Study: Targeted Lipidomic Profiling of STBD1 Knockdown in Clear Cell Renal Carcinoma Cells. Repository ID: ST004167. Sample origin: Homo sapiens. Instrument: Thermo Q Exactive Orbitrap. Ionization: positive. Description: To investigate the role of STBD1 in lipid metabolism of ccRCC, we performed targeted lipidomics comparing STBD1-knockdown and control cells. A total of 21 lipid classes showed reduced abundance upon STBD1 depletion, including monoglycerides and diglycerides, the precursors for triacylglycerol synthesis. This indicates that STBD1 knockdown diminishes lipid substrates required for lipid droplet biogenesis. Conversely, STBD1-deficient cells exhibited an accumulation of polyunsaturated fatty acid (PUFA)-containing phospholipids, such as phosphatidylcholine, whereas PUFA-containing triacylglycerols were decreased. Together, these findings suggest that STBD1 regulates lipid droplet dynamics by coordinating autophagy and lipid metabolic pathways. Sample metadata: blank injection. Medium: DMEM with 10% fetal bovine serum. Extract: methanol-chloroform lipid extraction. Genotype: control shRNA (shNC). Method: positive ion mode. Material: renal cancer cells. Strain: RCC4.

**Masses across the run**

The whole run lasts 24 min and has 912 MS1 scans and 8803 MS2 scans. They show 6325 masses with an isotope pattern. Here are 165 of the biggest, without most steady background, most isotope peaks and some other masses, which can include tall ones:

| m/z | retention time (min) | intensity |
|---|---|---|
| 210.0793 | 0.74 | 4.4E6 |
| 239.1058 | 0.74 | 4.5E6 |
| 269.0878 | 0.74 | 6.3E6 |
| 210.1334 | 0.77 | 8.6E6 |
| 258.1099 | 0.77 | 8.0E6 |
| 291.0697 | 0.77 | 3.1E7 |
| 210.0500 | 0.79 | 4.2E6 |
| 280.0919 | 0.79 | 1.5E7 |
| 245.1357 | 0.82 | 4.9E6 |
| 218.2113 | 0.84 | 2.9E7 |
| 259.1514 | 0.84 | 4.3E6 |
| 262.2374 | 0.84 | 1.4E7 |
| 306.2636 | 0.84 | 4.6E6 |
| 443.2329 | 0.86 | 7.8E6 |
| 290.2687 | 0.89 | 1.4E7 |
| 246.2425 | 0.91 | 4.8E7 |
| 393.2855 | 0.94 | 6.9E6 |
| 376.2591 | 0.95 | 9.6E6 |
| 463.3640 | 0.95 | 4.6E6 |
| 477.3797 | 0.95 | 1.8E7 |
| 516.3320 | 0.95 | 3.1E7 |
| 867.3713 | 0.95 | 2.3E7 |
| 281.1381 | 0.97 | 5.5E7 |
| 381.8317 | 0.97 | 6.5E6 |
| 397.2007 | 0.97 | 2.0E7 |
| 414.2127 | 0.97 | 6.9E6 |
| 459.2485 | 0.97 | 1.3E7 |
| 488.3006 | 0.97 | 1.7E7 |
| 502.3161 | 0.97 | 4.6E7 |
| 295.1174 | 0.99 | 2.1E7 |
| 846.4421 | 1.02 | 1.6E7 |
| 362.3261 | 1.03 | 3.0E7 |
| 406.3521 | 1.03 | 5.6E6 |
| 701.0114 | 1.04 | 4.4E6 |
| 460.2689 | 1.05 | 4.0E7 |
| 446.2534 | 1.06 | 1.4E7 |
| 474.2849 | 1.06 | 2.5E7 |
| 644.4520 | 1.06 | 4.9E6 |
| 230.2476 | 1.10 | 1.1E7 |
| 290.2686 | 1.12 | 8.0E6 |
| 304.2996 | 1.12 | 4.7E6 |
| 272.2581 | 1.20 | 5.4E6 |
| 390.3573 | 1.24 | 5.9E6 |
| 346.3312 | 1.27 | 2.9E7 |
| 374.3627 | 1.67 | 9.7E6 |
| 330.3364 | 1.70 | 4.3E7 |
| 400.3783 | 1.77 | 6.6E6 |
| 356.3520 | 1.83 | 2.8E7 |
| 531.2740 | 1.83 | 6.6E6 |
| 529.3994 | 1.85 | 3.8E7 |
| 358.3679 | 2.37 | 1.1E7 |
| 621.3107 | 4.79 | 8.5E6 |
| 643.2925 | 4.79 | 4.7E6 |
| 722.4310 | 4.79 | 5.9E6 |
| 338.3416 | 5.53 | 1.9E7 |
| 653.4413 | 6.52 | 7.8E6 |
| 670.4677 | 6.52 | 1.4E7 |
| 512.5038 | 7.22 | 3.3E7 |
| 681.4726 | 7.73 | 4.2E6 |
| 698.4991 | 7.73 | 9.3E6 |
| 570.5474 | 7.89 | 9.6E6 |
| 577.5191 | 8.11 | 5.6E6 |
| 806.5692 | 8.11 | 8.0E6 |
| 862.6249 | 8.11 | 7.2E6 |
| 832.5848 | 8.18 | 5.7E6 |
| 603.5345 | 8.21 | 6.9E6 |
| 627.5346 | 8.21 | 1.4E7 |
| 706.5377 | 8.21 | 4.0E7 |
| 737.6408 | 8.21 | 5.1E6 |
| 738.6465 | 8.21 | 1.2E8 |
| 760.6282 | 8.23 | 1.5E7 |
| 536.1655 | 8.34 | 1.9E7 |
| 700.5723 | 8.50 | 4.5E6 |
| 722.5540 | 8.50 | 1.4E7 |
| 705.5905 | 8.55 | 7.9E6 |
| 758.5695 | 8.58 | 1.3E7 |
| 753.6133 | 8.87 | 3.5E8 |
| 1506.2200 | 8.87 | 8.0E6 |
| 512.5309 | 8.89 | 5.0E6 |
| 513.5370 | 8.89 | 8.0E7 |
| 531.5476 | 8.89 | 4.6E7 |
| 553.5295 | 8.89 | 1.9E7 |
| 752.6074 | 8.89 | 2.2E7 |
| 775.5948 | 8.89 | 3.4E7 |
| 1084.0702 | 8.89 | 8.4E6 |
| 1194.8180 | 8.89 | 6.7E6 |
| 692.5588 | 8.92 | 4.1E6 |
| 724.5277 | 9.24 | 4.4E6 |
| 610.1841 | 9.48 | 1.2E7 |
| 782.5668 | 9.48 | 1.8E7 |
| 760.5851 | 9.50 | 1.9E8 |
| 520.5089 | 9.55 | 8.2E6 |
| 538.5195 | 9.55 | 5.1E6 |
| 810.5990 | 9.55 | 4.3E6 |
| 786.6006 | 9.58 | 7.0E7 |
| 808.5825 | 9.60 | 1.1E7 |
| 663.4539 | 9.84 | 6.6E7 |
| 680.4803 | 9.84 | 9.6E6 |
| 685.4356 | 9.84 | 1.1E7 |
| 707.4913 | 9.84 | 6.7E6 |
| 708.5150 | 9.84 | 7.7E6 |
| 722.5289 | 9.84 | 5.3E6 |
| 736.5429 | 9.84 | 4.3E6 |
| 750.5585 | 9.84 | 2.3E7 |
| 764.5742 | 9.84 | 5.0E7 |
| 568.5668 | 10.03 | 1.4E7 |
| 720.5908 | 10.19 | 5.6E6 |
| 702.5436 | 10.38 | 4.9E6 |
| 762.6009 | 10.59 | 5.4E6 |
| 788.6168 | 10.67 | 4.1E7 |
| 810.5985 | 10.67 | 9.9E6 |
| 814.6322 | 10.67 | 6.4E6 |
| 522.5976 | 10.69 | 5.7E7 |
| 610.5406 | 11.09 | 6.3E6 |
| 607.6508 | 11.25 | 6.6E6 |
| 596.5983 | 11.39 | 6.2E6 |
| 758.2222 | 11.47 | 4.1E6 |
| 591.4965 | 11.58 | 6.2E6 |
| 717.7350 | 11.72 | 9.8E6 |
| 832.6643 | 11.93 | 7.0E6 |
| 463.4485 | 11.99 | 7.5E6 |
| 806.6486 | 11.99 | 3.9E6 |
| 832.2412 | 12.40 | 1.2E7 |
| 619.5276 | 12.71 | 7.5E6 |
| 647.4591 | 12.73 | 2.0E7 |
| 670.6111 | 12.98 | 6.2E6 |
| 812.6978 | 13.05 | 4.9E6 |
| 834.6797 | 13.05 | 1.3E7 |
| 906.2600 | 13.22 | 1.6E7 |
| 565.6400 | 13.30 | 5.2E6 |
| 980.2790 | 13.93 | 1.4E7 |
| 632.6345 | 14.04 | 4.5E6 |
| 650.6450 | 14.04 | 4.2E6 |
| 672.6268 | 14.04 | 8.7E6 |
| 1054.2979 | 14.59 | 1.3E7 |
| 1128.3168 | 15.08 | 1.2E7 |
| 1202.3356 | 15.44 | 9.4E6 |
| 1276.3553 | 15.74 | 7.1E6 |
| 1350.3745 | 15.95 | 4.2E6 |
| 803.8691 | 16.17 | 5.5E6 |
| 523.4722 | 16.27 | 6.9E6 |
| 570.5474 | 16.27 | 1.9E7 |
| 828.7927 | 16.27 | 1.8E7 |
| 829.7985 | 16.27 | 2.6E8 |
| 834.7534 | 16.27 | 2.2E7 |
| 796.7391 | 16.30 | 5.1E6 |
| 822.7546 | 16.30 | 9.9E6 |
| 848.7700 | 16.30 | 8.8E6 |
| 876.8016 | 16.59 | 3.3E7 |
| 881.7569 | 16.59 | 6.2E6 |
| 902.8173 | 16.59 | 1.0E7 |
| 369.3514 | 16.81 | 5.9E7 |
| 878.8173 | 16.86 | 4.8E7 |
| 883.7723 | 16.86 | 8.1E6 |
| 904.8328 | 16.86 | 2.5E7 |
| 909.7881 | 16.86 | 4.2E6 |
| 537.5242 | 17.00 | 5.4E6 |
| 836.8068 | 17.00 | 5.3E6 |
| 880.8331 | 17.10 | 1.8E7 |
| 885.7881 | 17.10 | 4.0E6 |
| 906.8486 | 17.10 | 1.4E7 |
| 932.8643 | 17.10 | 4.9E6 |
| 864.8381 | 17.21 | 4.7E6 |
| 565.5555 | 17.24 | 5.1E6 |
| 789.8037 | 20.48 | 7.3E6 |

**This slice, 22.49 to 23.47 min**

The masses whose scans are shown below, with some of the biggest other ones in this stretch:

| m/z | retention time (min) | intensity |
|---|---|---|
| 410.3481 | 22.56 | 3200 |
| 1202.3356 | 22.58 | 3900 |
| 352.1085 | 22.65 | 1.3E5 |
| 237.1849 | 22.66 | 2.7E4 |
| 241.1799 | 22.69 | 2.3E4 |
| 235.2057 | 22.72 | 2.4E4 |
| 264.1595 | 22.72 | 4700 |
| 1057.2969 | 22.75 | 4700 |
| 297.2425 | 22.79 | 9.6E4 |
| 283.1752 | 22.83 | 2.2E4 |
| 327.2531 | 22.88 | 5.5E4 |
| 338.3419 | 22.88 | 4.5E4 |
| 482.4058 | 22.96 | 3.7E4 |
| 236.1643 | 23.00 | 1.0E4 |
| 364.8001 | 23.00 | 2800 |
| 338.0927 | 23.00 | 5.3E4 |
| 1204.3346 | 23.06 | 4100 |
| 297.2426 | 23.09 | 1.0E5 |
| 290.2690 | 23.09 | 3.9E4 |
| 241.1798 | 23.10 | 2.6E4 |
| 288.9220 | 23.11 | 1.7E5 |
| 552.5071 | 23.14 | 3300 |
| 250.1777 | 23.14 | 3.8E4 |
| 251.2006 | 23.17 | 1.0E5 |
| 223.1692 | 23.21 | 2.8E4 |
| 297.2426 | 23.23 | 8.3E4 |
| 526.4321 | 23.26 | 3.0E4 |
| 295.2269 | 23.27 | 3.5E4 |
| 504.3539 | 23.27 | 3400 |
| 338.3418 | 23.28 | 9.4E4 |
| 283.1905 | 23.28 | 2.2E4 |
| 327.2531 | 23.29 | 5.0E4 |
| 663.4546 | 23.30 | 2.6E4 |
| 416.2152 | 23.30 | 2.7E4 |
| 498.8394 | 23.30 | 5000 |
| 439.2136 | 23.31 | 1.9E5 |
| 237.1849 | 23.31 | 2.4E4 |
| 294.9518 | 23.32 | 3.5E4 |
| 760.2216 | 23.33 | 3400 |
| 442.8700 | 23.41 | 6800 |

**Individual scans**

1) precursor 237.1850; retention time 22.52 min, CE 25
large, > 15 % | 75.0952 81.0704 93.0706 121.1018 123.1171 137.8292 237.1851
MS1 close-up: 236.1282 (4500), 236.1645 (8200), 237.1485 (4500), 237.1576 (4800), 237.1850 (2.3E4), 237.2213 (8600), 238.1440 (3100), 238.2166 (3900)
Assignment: Composition C15H25O2+; not identified further. The spectrum may be mixed.
Annotated peaks: m/z 81.0704 C6H9+; m/z 93.0706 C7H9+; m/z 121.1018 C9H13+; m/z 123.1171 C9H15+; m/z 237.1851 C15H25O2+ (precursor)
Chance of each structure for C15H24O2 [M+H]+: 4-[2-(4-oxocyclohexyl)propan-2-yl]cyclohexan-1-one, CC(C)(C1CCC(=O)CC1)C1CCC(=O)CC1, p=9%; 1-(3,3-dimethyl-2-bicyclo[2.2.1]heptanyl)hexane-2,5-dione, CC(=O)CCC(=O)CC1C2CCC(C2)C1(C)C, p=6%; CCCC1CC(C)C2C3CC(C(=O)O)C(C3)C12, p=4%; none of these, p=81%

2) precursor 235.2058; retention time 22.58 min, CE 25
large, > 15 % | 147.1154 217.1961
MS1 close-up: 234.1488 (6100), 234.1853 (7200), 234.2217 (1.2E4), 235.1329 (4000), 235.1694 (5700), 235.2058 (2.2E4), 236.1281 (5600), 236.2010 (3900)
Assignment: Composition C16H27O+; not identified further.
Annotated peaks: m/z 217.1961 C16H25+ (H2O lost)

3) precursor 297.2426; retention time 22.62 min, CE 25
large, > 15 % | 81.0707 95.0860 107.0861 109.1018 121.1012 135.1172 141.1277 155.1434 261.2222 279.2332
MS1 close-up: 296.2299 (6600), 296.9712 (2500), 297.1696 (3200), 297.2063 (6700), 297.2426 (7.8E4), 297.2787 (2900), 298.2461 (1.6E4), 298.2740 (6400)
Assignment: Composition C18H33O3+; not identified further.
Annotated peaks: m/z 81.0707 C6H9+; m/z 95.0860 C7H11+; m/z 107.0861 C8H11+; m/z 109.1018 C8H13+; m/z 121.1012 C9H13+; m/z 135.1172 C10H15+; m/z 141.1277 C9H17O+; m/z 155.1434 C10H19O+; m/z 261.2222 C18H29O+ (2 H2O lost); m/z 279.2332 C18H31O2+ (H2O lost)

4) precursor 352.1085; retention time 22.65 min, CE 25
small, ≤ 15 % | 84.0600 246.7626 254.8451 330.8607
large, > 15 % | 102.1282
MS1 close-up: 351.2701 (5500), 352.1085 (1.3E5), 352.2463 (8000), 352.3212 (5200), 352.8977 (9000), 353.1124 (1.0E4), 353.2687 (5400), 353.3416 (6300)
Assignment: Low-mass fragments fit 102.1282 C6H16N+. Tentative formulas, best first: C9H22NO13+, score 0.46.

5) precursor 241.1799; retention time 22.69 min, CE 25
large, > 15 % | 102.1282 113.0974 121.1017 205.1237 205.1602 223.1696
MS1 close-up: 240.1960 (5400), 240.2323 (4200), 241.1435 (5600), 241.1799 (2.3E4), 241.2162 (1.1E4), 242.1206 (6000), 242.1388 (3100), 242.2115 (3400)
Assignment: Composition C14H25O3+; not identified further.
Annotated peaks: m/z 113.0974 C7H13O+; m/z 121.1017 C9H13+; m/z 205.1602 C14H21O+ (2 H2O lost); m/z 223.1696 C14H23O2+ (H2O lost)

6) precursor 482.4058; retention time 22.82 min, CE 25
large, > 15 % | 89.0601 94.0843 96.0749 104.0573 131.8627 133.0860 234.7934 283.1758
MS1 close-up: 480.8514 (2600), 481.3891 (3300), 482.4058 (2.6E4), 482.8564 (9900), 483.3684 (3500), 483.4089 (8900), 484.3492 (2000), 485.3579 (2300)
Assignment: C25H56NO7+; most likely C25H52O7 as [M+NH4]+. No structure assigned. Likely class: Organooxygen compounds.
Annotated peaks: m/z 283.1758 C12H27O7+

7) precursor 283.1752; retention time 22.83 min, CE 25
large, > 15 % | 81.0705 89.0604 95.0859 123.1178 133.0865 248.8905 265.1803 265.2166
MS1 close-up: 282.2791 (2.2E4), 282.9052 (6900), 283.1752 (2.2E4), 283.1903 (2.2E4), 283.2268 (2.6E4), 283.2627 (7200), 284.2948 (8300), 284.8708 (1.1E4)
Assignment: [M+H]+ of C12H26O7; best candidate, uncertain: Hexaethylene glycol, OCCOCCOCCOCCOCCOCCO. Likely class: Organooxygen compounds. The spectrum may be mixed.
Annotated peaks: m/z 81.0705 C6H9+; m/z 89.0604 C4H9O2+; m/z 95.0859 C7H11+; m/z 123.1178 C9H15+; m/z 133.0865 C6H13O3+
Chance of each structure for C12H26O7 [M+H]+: Hexaethylene glycol, OCCOCCOCCOCCOCCOCCO, p=62%; none of these, p=38%

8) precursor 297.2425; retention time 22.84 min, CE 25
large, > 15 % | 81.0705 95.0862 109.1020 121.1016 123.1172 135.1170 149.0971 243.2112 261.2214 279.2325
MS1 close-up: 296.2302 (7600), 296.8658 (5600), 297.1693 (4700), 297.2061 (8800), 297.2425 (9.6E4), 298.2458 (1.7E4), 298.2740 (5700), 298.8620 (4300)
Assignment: Composition C18H33O3+; not identified further.
Annotated peaks: m/z 81.0705 C6H9+; m/z 95.0862 C7H11+; m/z 109.1020 C8H13+; m/z 121.1016 C9H13+; m/z 123.1172 C9H15+; m/z 135.1170 C10H15+; m/z 149.0971 C10H13O+; m/z 243.2112 C18H27+ (3 H2O lost); m/z 279.2325 C18H31O2+ (H2O lost)

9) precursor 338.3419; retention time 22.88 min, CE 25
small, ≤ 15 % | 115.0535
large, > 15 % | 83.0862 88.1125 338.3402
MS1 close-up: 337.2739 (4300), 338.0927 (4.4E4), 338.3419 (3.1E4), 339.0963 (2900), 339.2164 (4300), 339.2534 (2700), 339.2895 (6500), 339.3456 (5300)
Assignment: Composition C22H44NO+; not identified further.
Annotated peaks: m/z 83.0862 C6H11+; m/z 88.1125 C5H14N+; m/z 338.3402 C22H44NO+ (precursor)
Chance of each structure: N-pentylheptadec-9-enamide, CCCCCCCC=CCCCCCCCC(=O)NCCCCC as [M+H]+, p=12%; dimethyl-(3-oxoheptadec-1-en-4-yl)-propylazanium, C=CC(=O)C(CCCCCCCCCCCCC)[N+](C)(C)CCC as [M]+, p=3%; none of these, p=85%

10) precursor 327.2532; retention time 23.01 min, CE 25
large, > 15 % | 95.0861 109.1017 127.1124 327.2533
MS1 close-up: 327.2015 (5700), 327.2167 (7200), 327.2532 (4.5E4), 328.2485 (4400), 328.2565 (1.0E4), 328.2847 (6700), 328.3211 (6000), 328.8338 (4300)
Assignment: Composition C19H35O4+; not identified further.
Annotated peaks: m/z 95.0861 C7H11+; m/z 109.1017 C8H13+; m/z 127.1124 C8H15O+; m/z 327.2533 C19H35O4+ (precursor)

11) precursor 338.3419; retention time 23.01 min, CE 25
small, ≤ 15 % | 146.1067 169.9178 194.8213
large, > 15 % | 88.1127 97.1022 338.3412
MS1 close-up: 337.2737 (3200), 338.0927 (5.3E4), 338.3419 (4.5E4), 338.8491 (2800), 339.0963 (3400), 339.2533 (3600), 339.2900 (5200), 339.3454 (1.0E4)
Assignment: Composition C22H44NO+; not identified further.
Annotated peaks: m/z 88.1127 C5H14N+; m/z 97.1022 C7H13+; m/z 338.3412 C22H44NO+ (precursor)
Chance of each structure for C22H43NO [M+H]+: N-pentylheptadec-9-enamide, CCCCCCCC=CCCCCCCCC(=O)NCCCCC, p=27%; N,N-dipentyldodec-2-enamide, CCCCCCCCCC=CC(=O)N(CCCCC)CCCCC, p=3%; none of these, p=70%

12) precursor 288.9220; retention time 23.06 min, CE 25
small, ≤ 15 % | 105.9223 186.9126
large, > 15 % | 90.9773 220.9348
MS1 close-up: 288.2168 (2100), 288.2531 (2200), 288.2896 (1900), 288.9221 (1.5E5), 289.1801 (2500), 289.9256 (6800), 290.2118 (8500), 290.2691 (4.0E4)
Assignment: Reads as inorganic or metal-containing ion.

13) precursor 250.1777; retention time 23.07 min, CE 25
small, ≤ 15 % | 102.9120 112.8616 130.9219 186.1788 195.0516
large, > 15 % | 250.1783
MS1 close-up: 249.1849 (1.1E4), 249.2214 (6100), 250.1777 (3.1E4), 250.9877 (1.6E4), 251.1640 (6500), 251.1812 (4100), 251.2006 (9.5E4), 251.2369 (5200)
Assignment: Composition C13H25NNaO2+; not identified further. This ion alone may not settle the call.

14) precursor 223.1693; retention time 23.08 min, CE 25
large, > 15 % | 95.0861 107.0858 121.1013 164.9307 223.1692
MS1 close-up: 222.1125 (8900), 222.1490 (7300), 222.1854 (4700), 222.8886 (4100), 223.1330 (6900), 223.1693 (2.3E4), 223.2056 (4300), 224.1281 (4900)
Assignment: Tentative composition C14H23O2+. The spectrum may be mixed.
Annotated peaks: m/z 95.0861 C7H11+; m/z 107.0858 C8H11+; m/z 121.1013 C9H13+; m/z 223.1692 C14H23O2+ (precursor)
Chance of each structure for C14H22O2 [M+H]+: 5,5,8-trimethyl-10-oxatricyclo[6.2.2.01,6]dodecan-9-one, CC12CCC3(CCCC(C)(C)C3C1)OC2=O, p=13%; COC(=O)C1CCC2(C1)C(C)=CCCC2C, p=8%; COC(=O)C1CC2CCC1C2=CCC(C)C, p=6%; C=C(C(=O)OC)C1CC2CCC1(C)C2(C)C, p=6%; COC(=O)C1CCC2(C)CCC=C(C)C2C1, p=3%; none of these, p=64%

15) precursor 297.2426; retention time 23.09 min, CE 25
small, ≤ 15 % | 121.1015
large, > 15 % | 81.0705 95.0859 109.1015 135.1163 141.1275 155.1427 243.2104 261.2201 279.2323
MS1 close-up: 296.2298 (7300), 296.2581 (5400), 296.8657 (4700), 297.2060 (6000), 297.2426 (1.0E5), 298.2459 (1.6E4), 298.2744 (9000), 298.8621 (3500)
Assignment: Composition C18H33O3+; not identified further.
Annotated peaks: m/z 81.0705 C6H9+; m/z 95.0859 C7H11+; m/z 109.1015 C8H13+; m/z 121.1015 C9H13+; m/z 141.1275 C9H17O+; m/z 279.2323 C18H31O2+ (H2O lost)

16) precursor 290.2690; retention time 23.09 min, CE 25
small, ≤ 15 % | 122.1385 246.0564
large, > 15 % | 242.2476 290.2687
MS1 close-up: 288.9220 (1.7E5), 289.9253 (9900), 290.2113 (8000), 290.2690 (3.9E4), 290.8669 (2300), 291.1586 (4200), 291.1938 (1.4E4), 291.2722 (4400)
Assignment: Tentative composition C16H36NO3+.

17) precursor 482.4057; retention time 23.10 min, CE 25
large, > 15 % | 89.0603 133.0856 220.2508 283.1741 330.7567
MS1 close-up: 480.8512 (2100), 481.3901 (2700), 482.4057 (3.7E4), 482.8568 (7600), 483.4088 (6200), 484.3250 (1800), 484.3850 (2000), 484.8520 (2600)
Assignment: Composition C25H56NO7+; not identified further. This scan alone may not settle the call.

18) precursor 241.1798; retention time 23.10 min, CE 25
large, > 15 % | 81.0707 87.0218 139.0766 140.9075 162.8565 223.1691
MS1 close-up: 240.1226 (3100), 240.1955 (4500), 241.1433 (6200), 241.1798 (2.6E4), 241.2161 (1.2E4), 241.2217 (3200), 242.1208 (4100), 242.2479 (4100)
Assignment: Composition C14H25O3+; not identified further. This scan alone may not settle the call. The spectrum may be mixed.

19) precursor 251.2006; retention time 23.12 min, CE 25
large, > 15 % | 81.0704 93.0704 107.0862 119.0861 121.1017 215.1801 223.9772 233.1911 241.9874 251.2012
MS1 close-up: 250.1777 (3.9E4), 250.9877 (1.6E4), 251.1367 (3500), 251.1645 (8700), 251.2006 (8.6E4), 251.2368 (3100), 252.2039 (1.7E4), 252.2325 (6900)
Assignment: Composition C16H27O2+; not identified further.
Annotated peaks: m/z 81.0704 C6H9+; m/z 93.0704 C7H9+; m/z 107.0862 C8H11+; m/z 119.0861 C9H11+; m/z 121.1017 C9H13+; m/z 215.1801 C16H23+ (2 H2O lost); m/z 233.1911 C16H25O+ (H2O lost); m/z 251.2012 C16H27O2+ (precursor)

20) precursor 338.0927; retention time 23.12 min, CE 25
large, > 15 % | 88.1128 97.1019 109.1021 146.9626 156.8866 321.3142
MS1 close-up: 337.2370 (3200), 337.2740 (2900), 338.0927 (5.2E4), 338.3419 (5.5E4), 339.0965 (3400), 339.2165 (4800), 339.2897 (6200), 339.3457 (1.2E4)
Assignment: Low-mass fragments fit 109.1021 C8H13+, 97.1019 C7H13+, 88.1128 C5H14N+. The spectrum may be mixed.

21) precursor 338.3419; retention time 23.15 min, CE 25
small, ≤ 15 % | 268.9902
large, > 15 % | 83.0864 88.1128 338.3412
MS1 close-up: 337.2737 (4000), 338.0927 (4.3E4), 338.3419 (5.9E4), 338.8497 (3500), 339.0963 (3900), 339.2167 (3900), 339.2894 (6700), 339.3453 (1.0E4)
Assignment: Composition C22H44NO+; not identified further.
Annotated peaks: m/z 83.0864 C6H11+; m/z 88.1128 C5H14N+; m/z 338.3412 C22H44NO+ (precursor)
Chance of each structure: N-pentylheptadec-9-enamide, CCCCCCCC=CCCCCCCCC(=O)NCCCCC as [M+H]+, p=12%; dimethyl-(3-oxoheptadec-1-en-4-yl)-propylazanium, C=CC(=O)C(CCCCCCCCCCCCC)[N+](C)(C)CCC as [M]+, p=3%; none of these, p=85%

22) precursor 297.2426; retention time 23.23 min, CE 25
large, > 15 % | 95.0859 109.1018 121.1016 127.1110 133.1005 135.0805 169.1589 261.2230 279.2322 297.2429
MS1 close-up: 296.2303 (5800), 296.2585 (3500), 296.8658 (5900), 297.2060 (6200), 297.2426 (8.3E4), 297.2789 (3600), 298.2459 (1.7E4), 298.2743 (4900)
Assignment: Composition C18H33O3+; not identified further.
Annotated peaks: m/z 95.0859 C7H11+; m/z 109.1018 C8H13+; m/z 121.1016 C9H13+; m/z 135.0805 C9H11O+; m/z 169.1589 C11H21O+; m/z 261.2230 C18H29O+ (2 H2O lost); m/z 279.2322 C18H31O2+ (H2O lost); m/z 297.2429 C18H33O3+ (precursor)

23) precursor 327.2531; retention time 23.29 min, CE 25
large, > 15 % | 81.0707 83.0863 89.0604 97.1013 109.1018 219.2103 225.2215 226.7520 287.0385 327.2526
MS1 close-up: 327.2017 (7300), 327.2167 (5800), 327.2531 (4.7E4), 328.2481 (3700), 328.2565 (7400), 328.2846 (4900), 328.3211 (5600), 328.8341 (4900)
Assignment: Composition C19H35O4+; not identified further.
Annotated peaks: m/z 81.0707 C6H9+; m/z 83.0863 C6H11+; m/z 97.1013 C7H13+; m/z 109.1018 C8H13+; m/z 225.2215 C15H29O+; m/z 327.2526 C19H35O4+ (precursor)

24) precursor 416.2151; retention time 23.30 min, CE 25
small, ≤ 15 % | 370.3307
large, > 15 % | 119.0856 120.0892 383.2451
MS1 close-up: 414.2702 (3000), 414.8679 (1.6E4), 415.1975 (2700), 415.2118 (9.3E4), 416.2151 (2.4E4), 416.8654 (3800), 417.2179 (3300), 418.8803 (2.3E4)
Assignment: Tentative composition C24H31O6+. The selected precursor is its M+1 isotope peak.

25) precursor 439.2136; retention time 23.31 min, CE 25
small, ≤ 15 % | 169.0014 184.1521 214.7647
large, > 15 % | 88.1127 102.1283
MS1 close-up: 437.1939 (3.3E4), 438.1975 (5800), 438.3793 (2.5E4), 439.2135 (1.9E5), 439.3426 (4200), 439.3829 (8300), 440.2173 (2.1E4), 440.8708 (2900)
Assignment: Low-mass fragments fit 102.1283 C6H16N+, 88.1127 C5H14N+.

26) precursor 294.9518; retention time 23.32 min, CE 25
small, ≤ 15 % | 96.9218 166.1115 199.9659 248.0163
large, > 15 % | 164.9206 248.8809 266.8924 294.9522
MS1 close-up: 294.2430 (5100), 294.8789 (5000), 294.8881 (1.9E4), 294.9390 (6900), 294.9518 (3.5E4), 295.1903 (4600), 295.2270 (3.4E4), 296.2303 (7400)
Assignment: Reads as inorganic or metal-containing ion. This scan alone may not settle the call. The spectrum may be mixed.

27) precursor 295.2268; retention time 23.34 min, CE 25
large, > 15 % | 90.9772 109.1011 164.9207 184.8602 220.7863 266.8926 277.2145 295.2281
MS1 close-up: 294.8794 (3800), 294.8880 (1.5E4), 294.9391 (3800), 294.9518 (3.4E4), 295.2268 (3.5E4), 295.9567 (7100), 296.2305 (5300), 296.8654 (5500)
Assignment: Tentative composition C18H31O3+. This scan alone may not settle the call. Much of the strong signal is not assigned to this ion. The spectrum may be mixed.

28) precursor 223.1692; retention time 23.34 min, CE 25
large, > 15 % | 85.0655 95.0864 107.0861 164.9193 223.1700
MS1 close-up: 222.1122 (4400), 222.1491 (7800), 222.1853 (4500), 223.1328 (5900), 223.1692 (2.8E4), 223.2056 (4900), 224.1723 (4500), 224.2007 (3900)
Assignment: Tentative composition C14H23O2+.
Annotated peaks: m/z 85.0655 C5H9O+; m/z 95.0864 C7H11+; m/z 107.0861 C8H11+; m/z 223.1700 C14H23O2+ (precursor)
Chance of each structure for C14H22O2 [M+H]+: 6-hydroxy-3,3,7-trimethyltricyclo[5.4.0.02,9]undecan-8-one, CC1(C)CCC(O)C2(C)C(=O)C3CCC2C31, p=7%; CCCCC(=O)C1C(C)=CC=C1CCOC, p=4%; CC1C(C)C2OC1C1COC3(CCCC3)C12, p=4%; none of these, p=85%

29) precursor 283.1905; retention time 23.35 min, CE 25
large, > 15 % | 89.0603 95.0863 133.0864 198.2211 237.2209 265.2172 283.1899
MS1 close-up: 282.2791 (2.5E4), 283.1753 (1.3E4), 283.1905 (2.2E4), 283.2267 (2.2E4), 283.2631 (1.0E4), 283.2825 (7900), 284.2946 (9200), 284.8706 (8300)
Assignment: Tentative composition C16H27O4+. This scan alone may not settle the call. The spectrum may be mixed.
Annotated peaks: m/z 95.0863 C7H11+; m/z 283.1899 C16H27O4+ (precursor)

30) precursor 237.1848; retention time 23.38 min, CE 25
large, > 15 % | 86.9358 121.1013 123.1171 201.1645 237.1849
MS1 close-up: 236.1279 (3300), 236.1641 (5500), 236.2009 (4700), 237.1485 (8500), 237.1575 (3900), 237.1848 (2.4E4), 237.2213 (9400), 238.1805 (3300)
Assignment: Composition C15H25O2+; not identified further.
Annotated peaks: m/z 121.1013 C9H13+; m/z 123.1171 C9H15+; m/z 201.1645 C15H21+ (2 H2O lost); m/z 237.1849 C15H25O2+ (precursor)

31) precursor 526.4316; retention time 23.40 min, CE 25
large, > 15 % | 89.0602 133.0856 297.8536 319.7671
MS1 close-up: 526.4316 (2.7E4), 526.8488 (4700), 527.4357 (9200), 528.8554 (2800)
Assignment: Tentative composition C27H60NO8+.

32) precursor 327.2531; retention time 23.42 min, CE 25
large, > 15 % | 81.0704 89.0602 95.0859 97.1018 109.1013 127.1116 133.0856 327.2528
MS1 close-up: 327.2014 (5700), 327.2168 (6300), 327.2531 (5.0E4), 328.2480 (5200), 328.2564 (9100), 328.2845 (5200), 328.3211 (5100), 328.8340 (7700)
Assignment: Composition C19H35O4+; not identified further.
Annotated peaks: m/z 81.0704 C6H9+; m/z 95.0859 C7H11+; m/z 97.1018 C7H13+; m/z 109.1013 C8H13+; m/z 127.1116 C8H15O+; m/z 327.2528 C19H35O4+ (precursor)

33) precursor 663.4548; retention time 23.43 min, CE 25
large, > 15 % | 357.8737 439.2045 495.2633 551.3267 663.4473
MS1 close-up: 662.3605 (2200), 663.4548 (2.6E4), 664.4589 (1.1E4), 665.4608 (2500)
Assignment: Composition C42H64O4P+; not identified further. This scan alone may not settle the call.

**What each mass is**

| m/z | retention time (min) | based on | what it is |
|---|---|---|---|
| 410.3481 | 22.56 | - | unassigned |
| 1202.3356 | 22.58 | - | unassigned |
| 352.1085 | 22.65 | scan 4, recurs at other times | unassigned (perhaps background, or a peak's tail) |
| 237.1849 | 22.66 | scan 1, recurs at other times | C15H25O2+ (the spectrum may be mixed) (perhaps background, or a peak's tail) |
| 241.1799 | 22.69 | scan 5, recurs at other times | C14H25O3+ (perhaps background, or a peak's tail) |
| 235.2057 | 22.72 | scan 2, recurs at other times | C16H27O+ (perhaps background, or a peak's tail) |
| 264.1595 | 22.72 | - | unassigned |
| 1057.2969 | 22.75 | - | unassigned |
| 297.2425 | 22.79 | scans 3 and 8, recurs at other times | C18H33O3+ (perhaps background, or a peak's tail) |
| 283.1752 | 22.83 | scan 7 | tentatively Hexaethylene glycol, C12H26O7 [M+H]+ (the spectrum may be mixed), usually a lab contaminant |
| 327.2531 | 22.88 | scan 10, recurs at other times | C19H35O4+ (perhaps background, or a peak's tail) |
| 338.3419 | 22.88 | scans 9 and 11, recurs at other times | C22H44NO+ (perhaps background, or a peak's tail) |
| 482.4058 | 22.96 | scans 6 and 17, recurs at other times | probably C25H52O7 [M+NH4]+ (perhaps background, or a peak's tail) |
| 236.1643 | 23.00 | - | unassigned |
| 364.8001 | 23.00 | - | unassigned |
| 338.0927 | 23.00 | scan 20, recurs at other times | unassigned (perhaps background, or a peak's tail) |
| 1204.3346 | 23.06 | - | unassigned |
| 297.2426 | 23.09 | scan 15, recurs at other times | C18H33O3+ (perhaps background, or a peak's tail) |
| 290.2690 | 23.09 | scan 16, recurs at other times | tentatively C16H36NO3+ (perhaps background, or a peak's tail) |
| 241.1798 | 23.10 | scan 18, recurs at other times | probably C14H25O3+ (the spectrum may be mixed) (perhaps background, or a peak's tail) |
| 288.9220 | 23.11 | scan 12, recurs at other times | probably an inorganic or metal-containing ion (perhaps background, or a peak's tail) |
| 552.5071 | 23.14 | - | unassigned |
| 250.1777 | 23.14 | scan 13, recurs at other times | probably C13H25NNaO2+ (perhaps background, or a peak's tail) |
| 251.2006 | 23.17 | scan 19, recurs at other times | C16H27O2+ (perhaps background, or a peak's tail) |
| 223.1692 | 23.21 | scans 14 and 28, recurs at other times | tentatively C14H23O2+ (the spectrum may be mixed) (perhaps background, or a peak's tail) |
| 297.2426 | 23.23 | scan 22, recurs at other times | C18H33O3+ (perhaps background, or a peak's tail) |
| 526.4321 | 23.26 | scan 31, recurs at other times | tentatively C27H60NO8+ (perhaps background, or a peak's tail) |
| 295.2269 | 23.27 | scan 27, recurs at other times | tentatively C18H31O3+ (the spectrum may be mixed) (perhaps background, or a peak's tail) |
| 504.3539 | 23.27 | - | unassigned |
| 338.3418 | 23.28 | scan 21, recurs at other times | C22H44NO+ (perhaps background, or a peak's tail) |
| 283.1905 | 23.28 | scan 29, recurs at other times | tentatively C16H27O4+ (the spectrum may be mixed) (perhaps background, or a peak's tail) |
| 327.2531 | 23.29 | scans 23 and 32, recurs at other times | C19H35O4+ (perhaps background, or a peak's tail) |
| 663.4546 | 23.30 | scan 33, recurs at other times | probably C42H64O4P+ (perhaps background, or a peak's tail) |
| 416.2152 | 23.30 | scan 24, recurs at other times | perhaps an isotope peak of C24H31O6+ (perhaps background, or a peak's tail) |
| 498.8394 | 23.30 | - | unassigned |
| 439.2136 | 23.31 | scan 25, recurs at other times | unassigned (perhaps background, or a peak's tail) |
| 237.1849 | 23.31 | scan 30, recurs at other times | C15H25O2+ (perhaps background, or a peak's tail) |
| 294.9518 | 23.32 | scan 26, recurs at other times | probably an inorganic or metal-containing ion (perhaps background, or a peak's tail) |
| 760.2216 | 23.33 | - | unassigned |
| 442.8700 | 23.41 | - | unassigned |